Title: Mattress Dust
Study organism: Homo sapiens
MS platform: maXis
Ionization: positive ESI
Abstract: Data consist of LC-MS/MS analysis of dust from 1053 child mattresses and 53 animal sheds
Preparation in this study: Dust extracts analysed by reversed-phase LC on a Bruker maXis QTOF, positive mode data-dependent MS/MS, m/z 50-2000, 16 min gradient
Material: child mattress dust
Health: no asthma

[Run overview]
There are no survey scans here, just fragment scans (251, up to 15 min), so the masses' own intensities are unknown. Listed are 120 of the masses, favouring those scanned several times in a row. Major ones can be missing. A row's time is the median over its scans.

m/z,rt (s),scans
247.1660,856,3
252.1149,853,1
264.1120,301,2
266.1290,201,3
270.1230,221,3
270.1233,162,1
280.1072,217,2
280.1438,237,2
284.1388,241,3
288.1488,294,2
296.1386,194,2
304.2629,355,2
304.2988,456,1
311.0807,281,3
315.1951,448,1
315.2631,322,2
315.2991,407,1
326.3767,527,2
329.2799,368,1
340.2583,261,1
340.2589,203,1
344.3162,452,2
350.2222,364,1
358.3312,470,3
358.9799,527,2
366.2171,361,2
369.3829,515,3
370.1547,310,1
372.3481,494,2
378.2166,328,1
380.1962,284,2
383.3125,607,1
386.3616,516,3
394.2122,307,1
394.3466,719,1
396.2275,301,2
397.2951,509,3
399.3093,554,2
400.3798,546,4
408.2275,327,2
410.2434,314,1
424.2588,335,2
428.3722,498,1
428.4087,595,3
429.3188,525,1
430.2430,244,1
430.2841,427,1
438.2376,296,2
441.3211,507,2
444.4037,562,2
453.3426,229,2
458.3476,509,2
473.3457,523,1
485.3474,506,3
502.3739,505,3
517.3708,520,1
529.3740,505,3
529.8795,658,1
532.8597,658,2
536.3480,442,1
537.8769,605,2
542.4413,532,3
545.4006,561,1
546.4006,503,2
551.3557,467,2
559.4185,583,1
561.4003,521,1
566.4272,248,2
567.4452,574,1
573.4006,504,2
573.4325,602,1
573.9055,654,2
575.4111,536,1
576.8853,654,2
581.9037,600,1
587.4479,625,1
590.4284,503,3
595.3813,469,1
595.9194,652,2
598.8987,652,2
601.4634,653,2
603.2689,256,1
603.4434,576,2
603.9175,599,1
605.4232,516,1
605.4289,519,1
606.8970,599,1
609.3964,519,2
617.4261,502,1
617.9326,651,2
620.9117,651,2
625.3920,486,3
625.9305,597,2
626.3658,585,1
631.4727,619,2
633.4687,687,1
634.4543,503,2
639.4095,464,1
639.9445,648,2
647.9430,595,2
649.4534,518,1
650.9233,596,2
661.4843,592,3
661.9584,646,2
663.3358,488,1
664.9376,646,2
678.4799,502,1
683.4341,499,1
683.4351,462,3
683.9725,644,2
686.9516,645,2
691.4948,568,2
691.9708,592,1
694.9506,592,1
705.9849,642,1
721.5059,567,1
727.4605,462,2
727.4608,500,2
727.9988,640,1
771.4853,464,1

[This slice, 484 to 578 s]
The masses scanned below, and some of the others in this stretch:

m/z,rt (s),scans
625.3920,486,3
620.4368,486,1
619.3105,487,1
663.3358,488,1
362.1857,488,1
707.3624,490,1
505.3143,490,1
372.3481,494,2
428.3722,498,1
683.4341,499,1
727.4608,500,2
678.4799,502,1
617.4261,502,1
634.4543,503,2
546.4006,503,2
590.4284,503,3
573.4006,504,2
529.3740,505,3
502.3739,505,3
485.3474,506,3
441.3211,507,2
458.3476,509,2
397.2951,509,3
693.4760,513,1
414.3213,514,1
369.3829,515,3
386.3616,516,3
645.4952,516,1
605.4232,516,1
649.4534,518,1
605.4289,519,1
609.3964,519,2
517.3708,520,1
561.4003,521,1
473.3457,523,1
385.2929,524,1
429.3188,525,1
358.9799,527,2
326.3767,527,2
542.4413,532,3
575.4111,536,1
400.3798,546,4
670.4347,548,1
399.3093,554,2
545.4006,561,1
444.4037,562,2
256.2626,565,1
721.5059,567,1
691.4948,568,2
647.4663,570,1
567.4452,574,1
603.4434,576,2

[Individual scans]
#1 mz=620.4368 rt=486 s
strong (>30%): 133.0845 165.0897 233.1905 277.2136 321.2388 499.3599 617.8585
Assigned ions: 499.3599 C28H51O7+, 321.2388 C20H33O3+, 277.2136 C18H29O2+, 233.1905 C16H25O+, 165.0897 C10H13O2+, 133.0845 C6H13O3+. Tentative composition C32H62NO10+.
Ranked candidates for C32H58O10 [M+NH4]+:
- CCCCCCCCc1ccc(OCCOCCOCCOCCOCCOCCOCCOCCOCCO)cc1, p=0.20
- CC(C)CCCCCc1ccc(OCCOCCOCCOCCOCCOCCOCCOCCOCCO)cc1, p=0.04
- something else, p=0.76

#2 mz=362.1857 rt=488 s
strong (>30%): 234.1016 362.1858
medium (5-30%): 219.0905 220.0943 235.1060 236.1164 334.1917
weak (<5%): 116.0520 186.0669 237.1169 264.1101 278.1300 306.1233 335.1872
Neutral losses: CO to 334.1917, C4H8 to 306.1233. No formula scored well. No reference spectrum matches.

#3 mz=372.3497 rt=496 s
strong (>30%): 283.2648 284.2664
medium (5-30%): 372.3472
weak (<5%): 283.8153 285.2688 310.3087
[M]+ of C22H46NO3; a weak lead is 2-hexadecanoyloxyethyl-(2-hydroxyethyl)-dimethylazanium, CCCCCCCCCCCCCCCC(=O)OCC[N+](C)(C)CCO or something close to it. Likely class: Organonitrogen compounds.

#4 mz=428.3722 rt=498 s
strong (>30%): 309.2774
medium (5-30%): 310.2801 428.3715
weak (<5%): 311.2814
[M]+ of C25H50NO4; a weak lead is CCCCCCCCC=CCCCCCCCC(=O)OCC[N+](C)(CCO)CCO or something close to it.

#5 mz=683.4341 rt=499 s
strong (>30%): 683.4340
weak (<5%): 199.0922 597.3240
C35H64NaO11+; most likely C35H64O11 as [M+Na]+. No structure assigned. This ion alone may not settle the call.

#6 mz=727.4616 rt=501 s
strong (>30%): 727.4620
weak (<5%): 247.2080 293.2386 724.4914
Tentative composition C37H68NaO12+. This ion alone may not settle the call.

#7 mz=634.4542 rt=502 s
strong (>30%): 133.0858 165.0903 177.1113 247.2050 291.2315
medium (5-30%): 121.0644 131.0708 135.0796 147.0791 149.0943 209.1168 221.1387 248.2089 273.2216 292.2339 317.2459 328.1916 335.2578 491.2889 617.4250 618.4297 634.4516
Neutral losses: NH3 to 617.4250. Assigned product ions: 617.4250 C33H61O10+, 291.2315 C19H31O2+, 247.2050 C17H27O+, 177.1113 C8H17O4+, 165.0903 C10H13O2+, 133.0858 C6H13O3+. [M+NH4]+ of C33H60O10; best candidate, uncertain: Nonoxynol-9, CCCCCCCCCc1ccc(OCCOCCOCCOCCOCCOCCOCCOCCOCCO)cc1.
Ranked candidates for C33H60O10 [M+NH4]+:
- Nonoxynol-9, CCCCCCCCCc1ccc(OCCOCCOCCOCCOCCOCCOCCOCCOCCO)cc1, p=0.53
- CCC(C)CCC(CC)c1ccc(OCCOCCOCCOCCOCCOCCOCCOCCOCCO)cc1, p=0.07
- CCC(C)CC(C)(CC)c1ccc(OCCOCCOCCOCCOCCOCCOCCOCCOCCO)cc1, p=0.06
- CCCCCCC(C)(C)c1ccc(OCCOCCOCCOCCOCCOCCOCCOCCOCCO)cc1, p=0.05
- something else, p=0.29

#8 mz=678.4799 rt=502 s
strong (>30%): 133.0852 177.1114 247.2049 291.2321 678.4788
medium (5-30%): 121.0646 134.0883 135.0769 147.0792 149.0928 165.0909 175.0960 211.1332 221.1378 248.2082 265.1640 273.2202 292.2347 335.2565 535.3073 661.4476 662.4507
Elutes with scan 5, and the two masses fit one molecule, C35H64O11, as [M+Na]+ there and [M+NH4]+ here. Neutral losses: NH3 to 661.4476. [M+NH4]+ of C35H64O11; a weak lead is CCCCCCCCCc1ccc(OCCOCCOCCOCCOCCOCCOCCOCCOCCOCCO)cc1 or something close to it.
Ranked candidates for C35H64O11 [M+NH4]+:
- CCCCCCCCCc1ccc(OCCOCCOCCOCCOCCOCCOCCOCCOCCOCCO)cc1, p=0.27
- CCCCCCC(C)(C)c1ccc(OCCOCCOCCOCCOCCOCCOCCOCCOCCOCCO)cc1, p=0.16
- CC(C)CC(C)CC(C)c1ccc(OCCOCCOCCOCCOCCOCCOCCOCCOCCOCCO)cc1, p=0.04
- something else, p=0.53

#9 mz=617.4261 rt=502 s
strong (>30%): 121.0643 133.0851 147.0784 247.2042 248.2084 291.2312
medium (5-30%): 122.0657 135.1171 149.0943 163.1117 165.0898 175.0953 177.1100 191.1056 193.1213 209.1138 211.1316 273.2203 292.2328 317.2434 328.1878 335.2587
Appears at about the same time as scan 7, and the two masses fit one molecule, C33H60O10, as [M+NH4]+ there and [M+H]+ here. Fragments: 291.2312 C19H31O2+, 247.2042 C17H27O+, 133.0851 C6H13O3+. Formula C33H60O10, ion [M+H]+. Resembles Nonoxynol-9 (CCCCCCCCCc1ccc(OCCOCCOCCOCCOCCOCCOCCOCCOCCO)cc1) but not peak for peak; possibly an isomer. Belongs to Benzenoids / Phenol ethers.

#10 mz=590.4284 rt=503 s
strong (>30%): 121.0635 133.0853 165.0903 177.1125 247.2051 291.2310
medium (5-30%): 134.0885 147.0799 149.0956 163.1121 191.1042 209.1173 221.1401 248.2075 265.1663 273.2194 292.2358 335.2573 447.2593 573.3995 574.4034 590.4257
Neutral losses: NH3 to 573.3995. [M+NH4]+ of C31H56O9; a weak lead is CCCCCCCCCc1ccc(OCCOCCOCCOCCOCCOCCOCCOCCO)cc1 or something close to it. Likely class: Benzene and substituted derivatives.
Ranked candidates for C31H56O9 [M+NH4]+:
- CCCCCCC(C)(C)c1ccc(OCCOCCOCCOCCOCCOCCOCCOCCO)cc1, p=0.19
- CCCCCCCCCc1ccc(OCCOCCOCCOCCOCCOCCOCCOCCO)cc1, p=0.19
- something else, p=0.62

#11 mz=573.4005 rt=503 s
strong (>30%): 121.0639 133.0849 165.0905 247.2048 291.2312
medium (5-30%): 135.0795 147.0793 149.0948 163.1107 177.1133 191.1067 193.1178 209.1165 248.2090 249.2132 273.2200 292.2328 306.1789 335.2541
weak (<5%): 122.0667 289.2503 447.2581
Elutes with scan 10, and the two masses fit one molecule, C31H56O9, as [M+NH4]+ there and [M+H]+ here. [M+H]+ of C31H56O9; best candidate, uncertain: CCCCCCCCCc1ccc(OCCOCCOCCOCCOCCOCCOCCOCCO)cc1.
Ranked candidates for C31H56O9 [M+H]+:
- CCCCCCCCCc1ccc(OCCOCCOCCOCCOCCOCCOCCOCCO)cc1, p=0.51
- CCCCCCC(C)(C)c1ccc(OCCOCCOCCOCCOCCOCCOCCOCCO)cc1, p=0.03
- CCC(C)CCC(CC)c1ccc(OCCOCCOCCOCCOCCOCCOCCOCCO)cc1, p=0.03
- something else, p=0.43

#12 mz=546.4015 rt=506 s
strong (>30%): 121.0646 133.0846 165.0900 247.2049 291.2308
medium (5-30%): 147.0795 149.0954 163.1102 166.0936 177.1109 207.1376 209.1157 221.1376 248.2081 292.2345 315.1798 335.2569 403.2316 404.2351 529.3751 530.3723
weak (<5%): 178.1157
Neutral losses: NH3 to 529.3751. Peaks explained: 291.2308 C19H31O2+, 247.2049 C17H27O+, 121.0646 C8H9O+. [M+NH4]+ of C29H52O8; a weak lead is CCCCCCCCCc1ccc(OCCOCCOCCOCCOCCOCCOCCO)cc1 or something close to it.
Ranked candidates for C29H52O8 [M+NH4]+:
- CCCCCCCCCc1ccc(OCCOCCOCCOCCOCCOCCOCCO)cc1, p=0.21
- CCCCCCC(C)(C)c1ccc(OCCOCCOCCOCCOCCOCCOCCO)cc1, p=0.17
- something else, p=0.62

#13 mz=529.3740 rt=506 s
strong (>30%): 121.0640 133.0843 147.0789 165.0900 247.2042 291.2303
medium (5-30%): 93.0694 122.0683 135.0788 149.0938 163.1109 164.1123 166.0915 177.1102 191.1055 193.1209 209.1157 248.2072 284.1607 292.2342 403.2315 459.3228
Comes out with scan 12, and the two masses fit one molecule, C29H52O8, as [M+NH4]+ there and [M+H]+ here. [M+H]+ of C29H52O8; a weak lead is CCCCCCCCCc1ccc(OCCOCCOCCOCCOCCOCCOCCO)cc1 or something close to it.
Ranked candidates for C29H52O8 [M+H]+:
- CCCCCCCCCc1ccc(OCCOCCOCCOCCOCCOCCOCCO)cc1, p=0.38
- CCCCCCC(C)(C)c1ccc(OCCOCCOCCOCCOCCOCCOCCO)cc1, p=0.07
- CCCCCCCCCc1ccccc1OCCOCCOCCOCCOCCOCCOCCO, p=0.05
- something else, p=0.50

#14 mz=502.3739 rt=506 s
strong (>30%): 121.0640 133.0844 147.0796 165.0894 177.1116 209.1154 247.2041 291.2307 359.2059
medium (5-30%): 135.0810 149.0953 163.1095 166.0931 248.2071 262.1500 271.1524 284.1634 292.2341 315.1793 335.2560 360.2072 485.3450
Neutral losses: NH3 to 485.3450. Assigned ions: 359.2059 C18H31O7+, 247.2041 C17H27O+, 165.0894 C10H13O2+, 121.0640 C8H9O+. [M+NH4]+ of C27H48O7; a weak lead is CCCCCCCCCc1ccc(OCCOCCOCCOCCOCCOCCO)cc1 or something close to it. Likely class: Benzene and substituted derivatives.
Ranked candidates for C27H48O7 [M+NH4]+:
- CCCCCCCCCc1ccc(OCCOCCOCCOCCOCCOCCO)cc1, p=0.37
- CCCCCCC(C)(C)c1ccc(OCCOCCOCCOCCOCCOCCO)cc1, p=0.29
- CCC(C)CCC(CC)c1ccc(OCCOCCOCCOCCOCCOCCO)cc1, p=0.04
- something else, p=0.30

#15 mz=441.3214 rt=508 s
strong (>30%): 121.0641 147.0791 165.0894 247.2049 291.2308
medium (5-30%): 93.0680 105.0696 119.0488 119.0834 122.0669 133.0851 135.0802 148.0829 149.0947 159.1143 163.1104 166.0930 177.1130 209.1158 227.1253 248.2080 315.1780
[M+H]+ of C25H44O6; a weak lead is CCCCCCCCCc1ccc(OCCOCCOCCOCCOCCO)cc1 or something close to it. Likely class: Phenol ethers.
Ranked candidates for C25H44O6 [M+H]+:
- CCCCCCCCCc1ccc(OCCOCCOCCOCCOCCO)cc1, p=0.21
- CCCCCCC(C)(C)c1ccc(OCCOCCOCCOCCOCCO)cc1, p=0.09
- CCC(C)CCC(CC)c1ccc(OCCOCCOCCOCCOCCO)cc1, p=0.04
- something else, p=0.66

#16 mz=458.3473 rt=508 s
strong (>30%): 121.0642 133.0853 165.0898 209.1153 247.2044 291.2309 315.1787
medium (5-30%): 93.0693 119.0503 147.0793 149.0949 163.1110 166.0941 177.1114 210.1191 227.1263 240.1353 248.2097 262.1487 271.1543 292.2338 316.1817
Appears at about the same time as scan 15, and together they fit one molecule, C25H44O6, as [M+H]+ there and [M+NH4]+ here. So this ion is probably C25H48NO6+.

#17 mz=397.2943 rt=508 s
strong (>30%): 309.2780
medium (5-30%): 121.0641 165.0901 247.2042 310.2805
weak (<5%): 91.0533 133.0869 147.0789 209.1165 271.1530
Tentative composition C23H41O5+.
Ranked candidates for C23H40O5 [M+H]+:
- nonoxynol 4, CCCCCCCCCc1ccc(OCCOCCOCCOCCO)cc1, p=0.50
- something else, p=0.50

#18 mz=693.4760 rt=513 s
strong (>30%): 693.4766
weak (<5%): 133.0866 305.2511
Tentative composition C34H70NaO12+. This ion alone may not settle the call.

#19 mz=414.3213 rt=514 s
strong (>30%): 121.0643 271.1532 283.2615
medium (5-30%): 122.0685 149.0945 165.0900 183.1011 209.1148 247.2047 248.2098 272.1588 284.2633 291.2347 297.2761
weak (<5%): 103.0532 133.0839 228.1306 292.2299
Fragment formulas: 283.2615 C18H35O2+, 271.1532 C14H23O5+, 121.0643 C8H9O+. Tentative composition C23H44NO5+.

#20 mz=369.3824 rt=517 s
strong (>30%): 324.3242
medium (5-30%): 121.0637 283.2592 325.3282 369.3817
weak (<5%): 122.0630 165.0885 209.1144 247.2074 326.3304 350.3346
Neutral losses: C2H7N to 324.3242. [M+H]+ of C23H48N2O; probably Stearamidopropyl dimethylamine, CCCCCCCCCCCCCCCCCC(=O)NCCCN(C)C or a near isomer. Likely class: Fatty Acyls.

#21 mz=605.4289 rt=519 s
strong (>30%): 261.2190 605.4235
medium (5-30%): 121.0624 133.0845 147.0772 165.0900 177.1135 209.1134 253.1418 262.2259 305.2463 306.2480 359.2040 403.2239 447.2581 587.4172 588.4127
Neutral losses: H2O to 587.4172. [M+Na]+ of C30H62O10; probably Polidocanol, CCCCCCCCCCCCOCCOCCOCCOCCOCCOCCOCCOCCOCCO or a near isomer. This scan alone may not settle the call.

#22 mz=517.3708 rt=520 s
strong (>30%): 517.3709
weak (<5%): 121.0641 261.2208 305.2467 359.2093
[M+Na]+ of C26H54O8; a weak lead is Dodecylheptaglycol, CCCCCCCCCCCCOCCOCCOCCOCCOCCOCCOCCO or something close to it. This ion alone may not settle the call.

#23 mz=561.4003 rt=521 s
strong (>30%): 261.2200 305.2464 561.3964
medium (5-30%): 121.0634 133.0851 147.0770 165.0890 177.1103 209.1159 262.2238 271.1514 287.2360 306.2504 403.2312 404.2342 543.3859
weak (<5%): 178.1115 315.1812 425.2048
Neutral losses: H2O to 543.3859. Tentative composition C28H58NaO9+. This scan alone may not settle the call.
Ranked candidates for C28H58O9 [M+Na]+:
- Octaethylene glycol monododecyl ether, CCCCCCCCCCCCOCCOCCOCCOCCOCCOCCOCCOCCO, p=0.39
- something else, p=0.61

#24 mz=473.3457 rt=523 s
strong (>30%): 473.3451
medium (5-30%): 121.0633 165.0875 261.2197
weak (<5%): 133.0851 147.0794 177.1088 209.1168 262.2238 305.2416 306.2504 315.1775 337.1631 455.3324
Neutral losses: H2O to 455.3324. [M+Na]+ of C24H50O7; a weak lead is Hexaethylene glycol monododecyl ether, CCCCCCCCCCCCOCCOCCOCCOCCOCCOCCO or something close to it. Likely class: Organooxygen compounds. This ion alone may not settle the call.

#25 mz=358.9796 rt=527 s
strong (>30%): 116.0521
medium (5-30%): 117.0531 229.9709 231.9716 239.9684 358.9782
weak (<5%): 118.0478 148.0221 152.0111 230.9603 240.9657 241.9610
Probably not a sample metabolite as such: aluminium adduct ion, AlC15H8O7S+.

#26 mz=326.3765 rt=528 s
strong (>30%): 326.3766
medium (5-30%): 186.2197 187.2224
[M]+ of C22H48N: Didecyl-dimethylammonium, CCCCCCCCCC[N+](C)(C)CCCCCCCCCC, or an isomer much like it. Likely class: Organonitrogen compounds.

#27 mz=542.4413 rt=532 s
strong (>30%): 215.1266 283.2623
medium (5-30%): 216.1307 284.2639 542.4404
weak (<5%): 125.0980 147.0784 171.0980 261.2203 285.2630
Tentative composition C31H60NO6+.
Ranked candidates for C31H60NO6 [M]+:
- CCCCCCCCCCCCCCCC(=O)OCC[N+](C)(C)CCOC(=O)CCCCCCCC(=O)O (in silico), p=0.15
- something else, p=0.85

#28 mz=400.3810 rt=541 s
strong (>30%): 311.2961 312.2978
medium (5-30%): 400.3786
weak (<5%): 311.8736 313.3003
[M]+ of C24H50NO3; a weak lead is 2-hydroxyethyl-dimethyl-(2-octadecanoyloxyethyl)azanium, CCCCCCCCCCCCCCCCCC(=O)OCC[N+](C)(C)CCO or something close to it.

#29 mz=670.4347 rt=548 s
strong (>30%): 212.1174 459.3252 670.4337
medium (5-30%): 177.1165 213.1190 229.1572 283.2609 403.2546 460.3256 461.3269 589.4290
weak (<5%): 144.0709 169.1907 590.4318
Candidate ion formulas, none certain: C36H66NO6P2+, score 0.13. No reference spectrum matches.

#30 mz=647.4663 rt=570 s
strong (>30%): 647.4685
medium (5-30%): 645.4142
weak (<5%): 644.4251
Tentative composition C33H68NaO10+. This ion alone may not settle the call.

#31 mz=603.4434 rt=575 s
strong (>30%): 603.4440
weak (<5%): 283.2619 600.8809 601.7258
Tentative composition C31H64NaO9+. This scan alone may not settle the call.

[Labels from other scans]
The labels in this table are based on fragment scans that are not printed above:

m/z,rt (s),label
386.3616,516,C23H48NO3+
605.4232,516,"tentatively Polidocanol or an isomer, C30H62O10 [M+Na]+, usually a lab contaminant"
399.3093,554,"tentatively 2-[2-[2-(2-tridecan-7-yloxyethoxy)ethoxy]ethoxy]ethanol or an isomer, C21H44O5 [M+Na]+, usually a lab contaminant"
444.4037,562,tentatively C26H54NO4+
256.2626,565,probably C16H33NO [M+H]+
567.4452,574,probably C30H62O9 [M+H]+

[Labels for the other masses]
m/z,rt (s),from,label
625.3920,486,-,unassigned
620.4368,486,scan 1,tentatively C32H62NO10+
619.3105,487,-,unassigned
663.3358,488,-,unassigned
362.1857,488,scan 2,unassigned
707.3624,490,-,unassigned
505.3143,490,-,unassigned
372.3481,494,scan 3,"tentatively 2-hexadecanoyloxyethyl-(2-hydroxyethyl)-dimethylazanium or an isomer, C22H46NO3 [M]+"
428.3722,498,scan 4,"tentatively CCCCCCCCC=CCCCCCCCC(=O)OCC[N+](C)(CCO)CCO or an isomer, C25H50NO4 [M]+, usually a lab contaminant"
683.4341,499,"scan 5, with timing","probably [M+Na]+ of the molecule that gives 678.4799 (C35H64O11), usually a lab contaminant"
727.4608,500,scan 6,tentatively C37H68NaO12+
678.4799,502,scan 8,"tentatively CCCCCCCCCc1ccc(OCCOCCOCCOCCOCCOCCOCCOCCOCCOCCO)cc1 or an isomer, C35H64O11 [M+NH4]+, usually a lab contaminant"
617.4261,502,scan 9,"tentatively Nonoxynol-9 or an isomer, C33H60O10 [M+H]+, usually a lab contaminant"
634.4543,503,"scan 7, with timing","probably [M+NH4]+ of the molecule that gives 617.4261 (tentatively Nonoxynol-9 or an isomer), usually a lab contaminant"
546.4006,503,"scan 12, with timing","probably [M+NH4]+ of the molecule that gives 529.3740 (tentatively CCCCCCCCCc1ccc(OCCOCCOCCOCCOCCOCCOCCO)cc1 or an isomer), usually a lab contaminant"
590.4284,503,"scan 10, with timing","probably [M+NH4]+ of the molecule that gives 573.4006 (tentatively CCCCCCCCCc1ccc(OCCOCCOCCOCCOCCOCCOCCOCCO)cc1), usually a lab contaminant"
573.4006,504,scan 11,"tentatively CCCCCCCCCc1ccc(OCCOCCOCCOCCOCCOCCOCCOCCO)cc1, C31H56O9 [M+H]+, usually a lab contaminant"
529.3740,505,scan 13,"tentatively CCCCCCCCCc1ccc(OCCOCCOCCOCCOCCOCCOCCO)cc1 or an isomer, C29H52O8 [M+H]+, usually a lab contaminant"
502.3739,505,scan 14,"tentatively CCCCCCCCCc1ccc(OCCOCCOCCOCCOCCOCCO)cc1 or an isomer, C27H48O7 [M+NH4]+, usually a lab contaminant"
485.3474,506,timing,"probably [M+H]+ of the molecule that gives 502.3739 (tentatively CCCCCCCCCc1ccc(OCCOCCOCCOCCOCCOCCO)cc1 or an isomer), usually a lab contaminant"
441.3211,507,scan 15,"tentatively CCCCCCCCCc1ccc(OCCOCCOCCOCCOCCO)cc1 or an isomer, C25H44O6 [M+H]+, usually a lab contaminant"
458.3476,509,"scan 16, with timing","probably [M+NH4]+ of the molecule that gives 441.3211 (tentatively CCCCCCCCCc1ccc(OCCOCCOCCOCCOCCO)cc1 or an isomer), usually a lab contaminant"
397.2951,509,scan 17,"tentatively C23H41O5+, in a PEG-type series, so probably a contaminant"
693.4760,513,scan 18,"tentatively C34H70NaO12+, in a PEG-type series, so probably a contaminant"
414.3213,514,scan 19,"tentatively C23H44NO5+, in a PEG-type series, so probably a contaminant"
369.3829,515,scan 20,"likely Stearamidopropyl dimethylamine or an isomer, C23H48N2O [M+H]+, usually a lab contaminant"
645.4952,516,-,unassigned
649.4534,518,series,"probably a PEG-type polymer or detergent, one of a series 44.026 Da apart in neutral mass"
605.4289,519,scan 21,"likely Polidocanol or an isomer, C30H62O10 [M+Na]+, usually a lab contaminant"
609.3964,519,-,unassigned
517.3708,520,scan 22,"tentatively Dodecylheptaglycol or an isomer, C26H54O8 [M+Na]+, usually a lab contaminant"
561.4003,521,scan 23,"tentatively C28H58NaO9+, in a PEG-type series, so probably a contaminant"
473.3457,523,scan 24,"tentatively Hexaethylene glycol monododecyl ether or an isomer, C24H50O7 [M+Na]+, usually a lab contaminant"
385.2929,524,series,"probably a PEG-type polymer or detergent, one of a series 44.026 Da apart in neutral mass"
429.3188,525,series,"probably a PEG-type polymer or detergent, one of a series 44.026 Da apart in neutral mass"
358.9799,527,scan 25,probably an aluminium adduct ion
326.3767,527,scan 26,"Didecyl-dimethylammonium or an isomer, C22H48N [M]+, usually a lab contaminant"
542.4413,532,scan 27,tentatively C31H60NO6+
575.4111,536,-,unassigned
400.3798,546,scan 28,"tentatively 2-hydroxyethyl-dimethyl-(2-octadecanoyloxyethyl)azanium or an isomer, C24H50NO3 [M]+, usually a lab contaminant"
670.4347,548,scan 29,unassigned
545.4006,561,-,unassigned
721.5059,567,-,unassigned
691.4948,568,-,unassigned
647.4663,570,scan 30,tentatively C33H68NaO10+
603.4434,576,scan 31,tentatively C31H64NaO9+

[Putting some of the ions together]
- At 502 s, 2 masses probably come from one molecule, tentatively CCCCCCCCCc1ccc(OCCOCCOCCOCCOCCOCCOCCOCCOCCOCCO)cc1 or an isomer (C35H64O11), usually a lab contaminant: 678.4799 [M+NH4]+ and 683.4341 [M+Na]+.
- At 502 s, 2 masses probably come from one molecule, tentatively Nonoxynol-9 or an isomer (C33H60O10), usually a lab contaminant: 617.4261 [M+H]+ and 634.4543 [M+NH4]+.
- At 504 s, 2 masses probably come from one molecule, tentatively CCCCCCCCCc1ccc(OCCOCCOCCOCCOCCOCCOCCOCCO)cc1 (C31H56O9), usually a lab contaminant: 573.4006 [M+H]+ and 590.4284 [M+NH4]+.
- At 505 s, 2 masses probably come from one molecule, tentatively CCCCCCCCCc1ccc(OCCOCCOCCOCCOCCOCCOCCO)cc1 or an isomer (C29H52O8), usually a lab contaminant: 529.3740 [M+H]+ and 546.4006 [M+NH4]+.
- At 505 s, 2 masses probably come from one molecule, tentatively CCCCCCCCCc1ccc(OCCOCCOCCOCCOCCOCCO)cc1 or an isomer (C27H48O7), usually a lab contaminant: 502.3739 [M+NH4]+ and 485.3474 [M+H]+.
- At 507 s, 2 masses probably come from one molecule, tentatively CCCCCCCCCc1ccc(OCCOCCOCCOCCOCCO)cc1 or an isomer (C25H44O6), usually a lab contaminant: 441.3211 [M+H]+ and 458.3476 [M+NH4]+.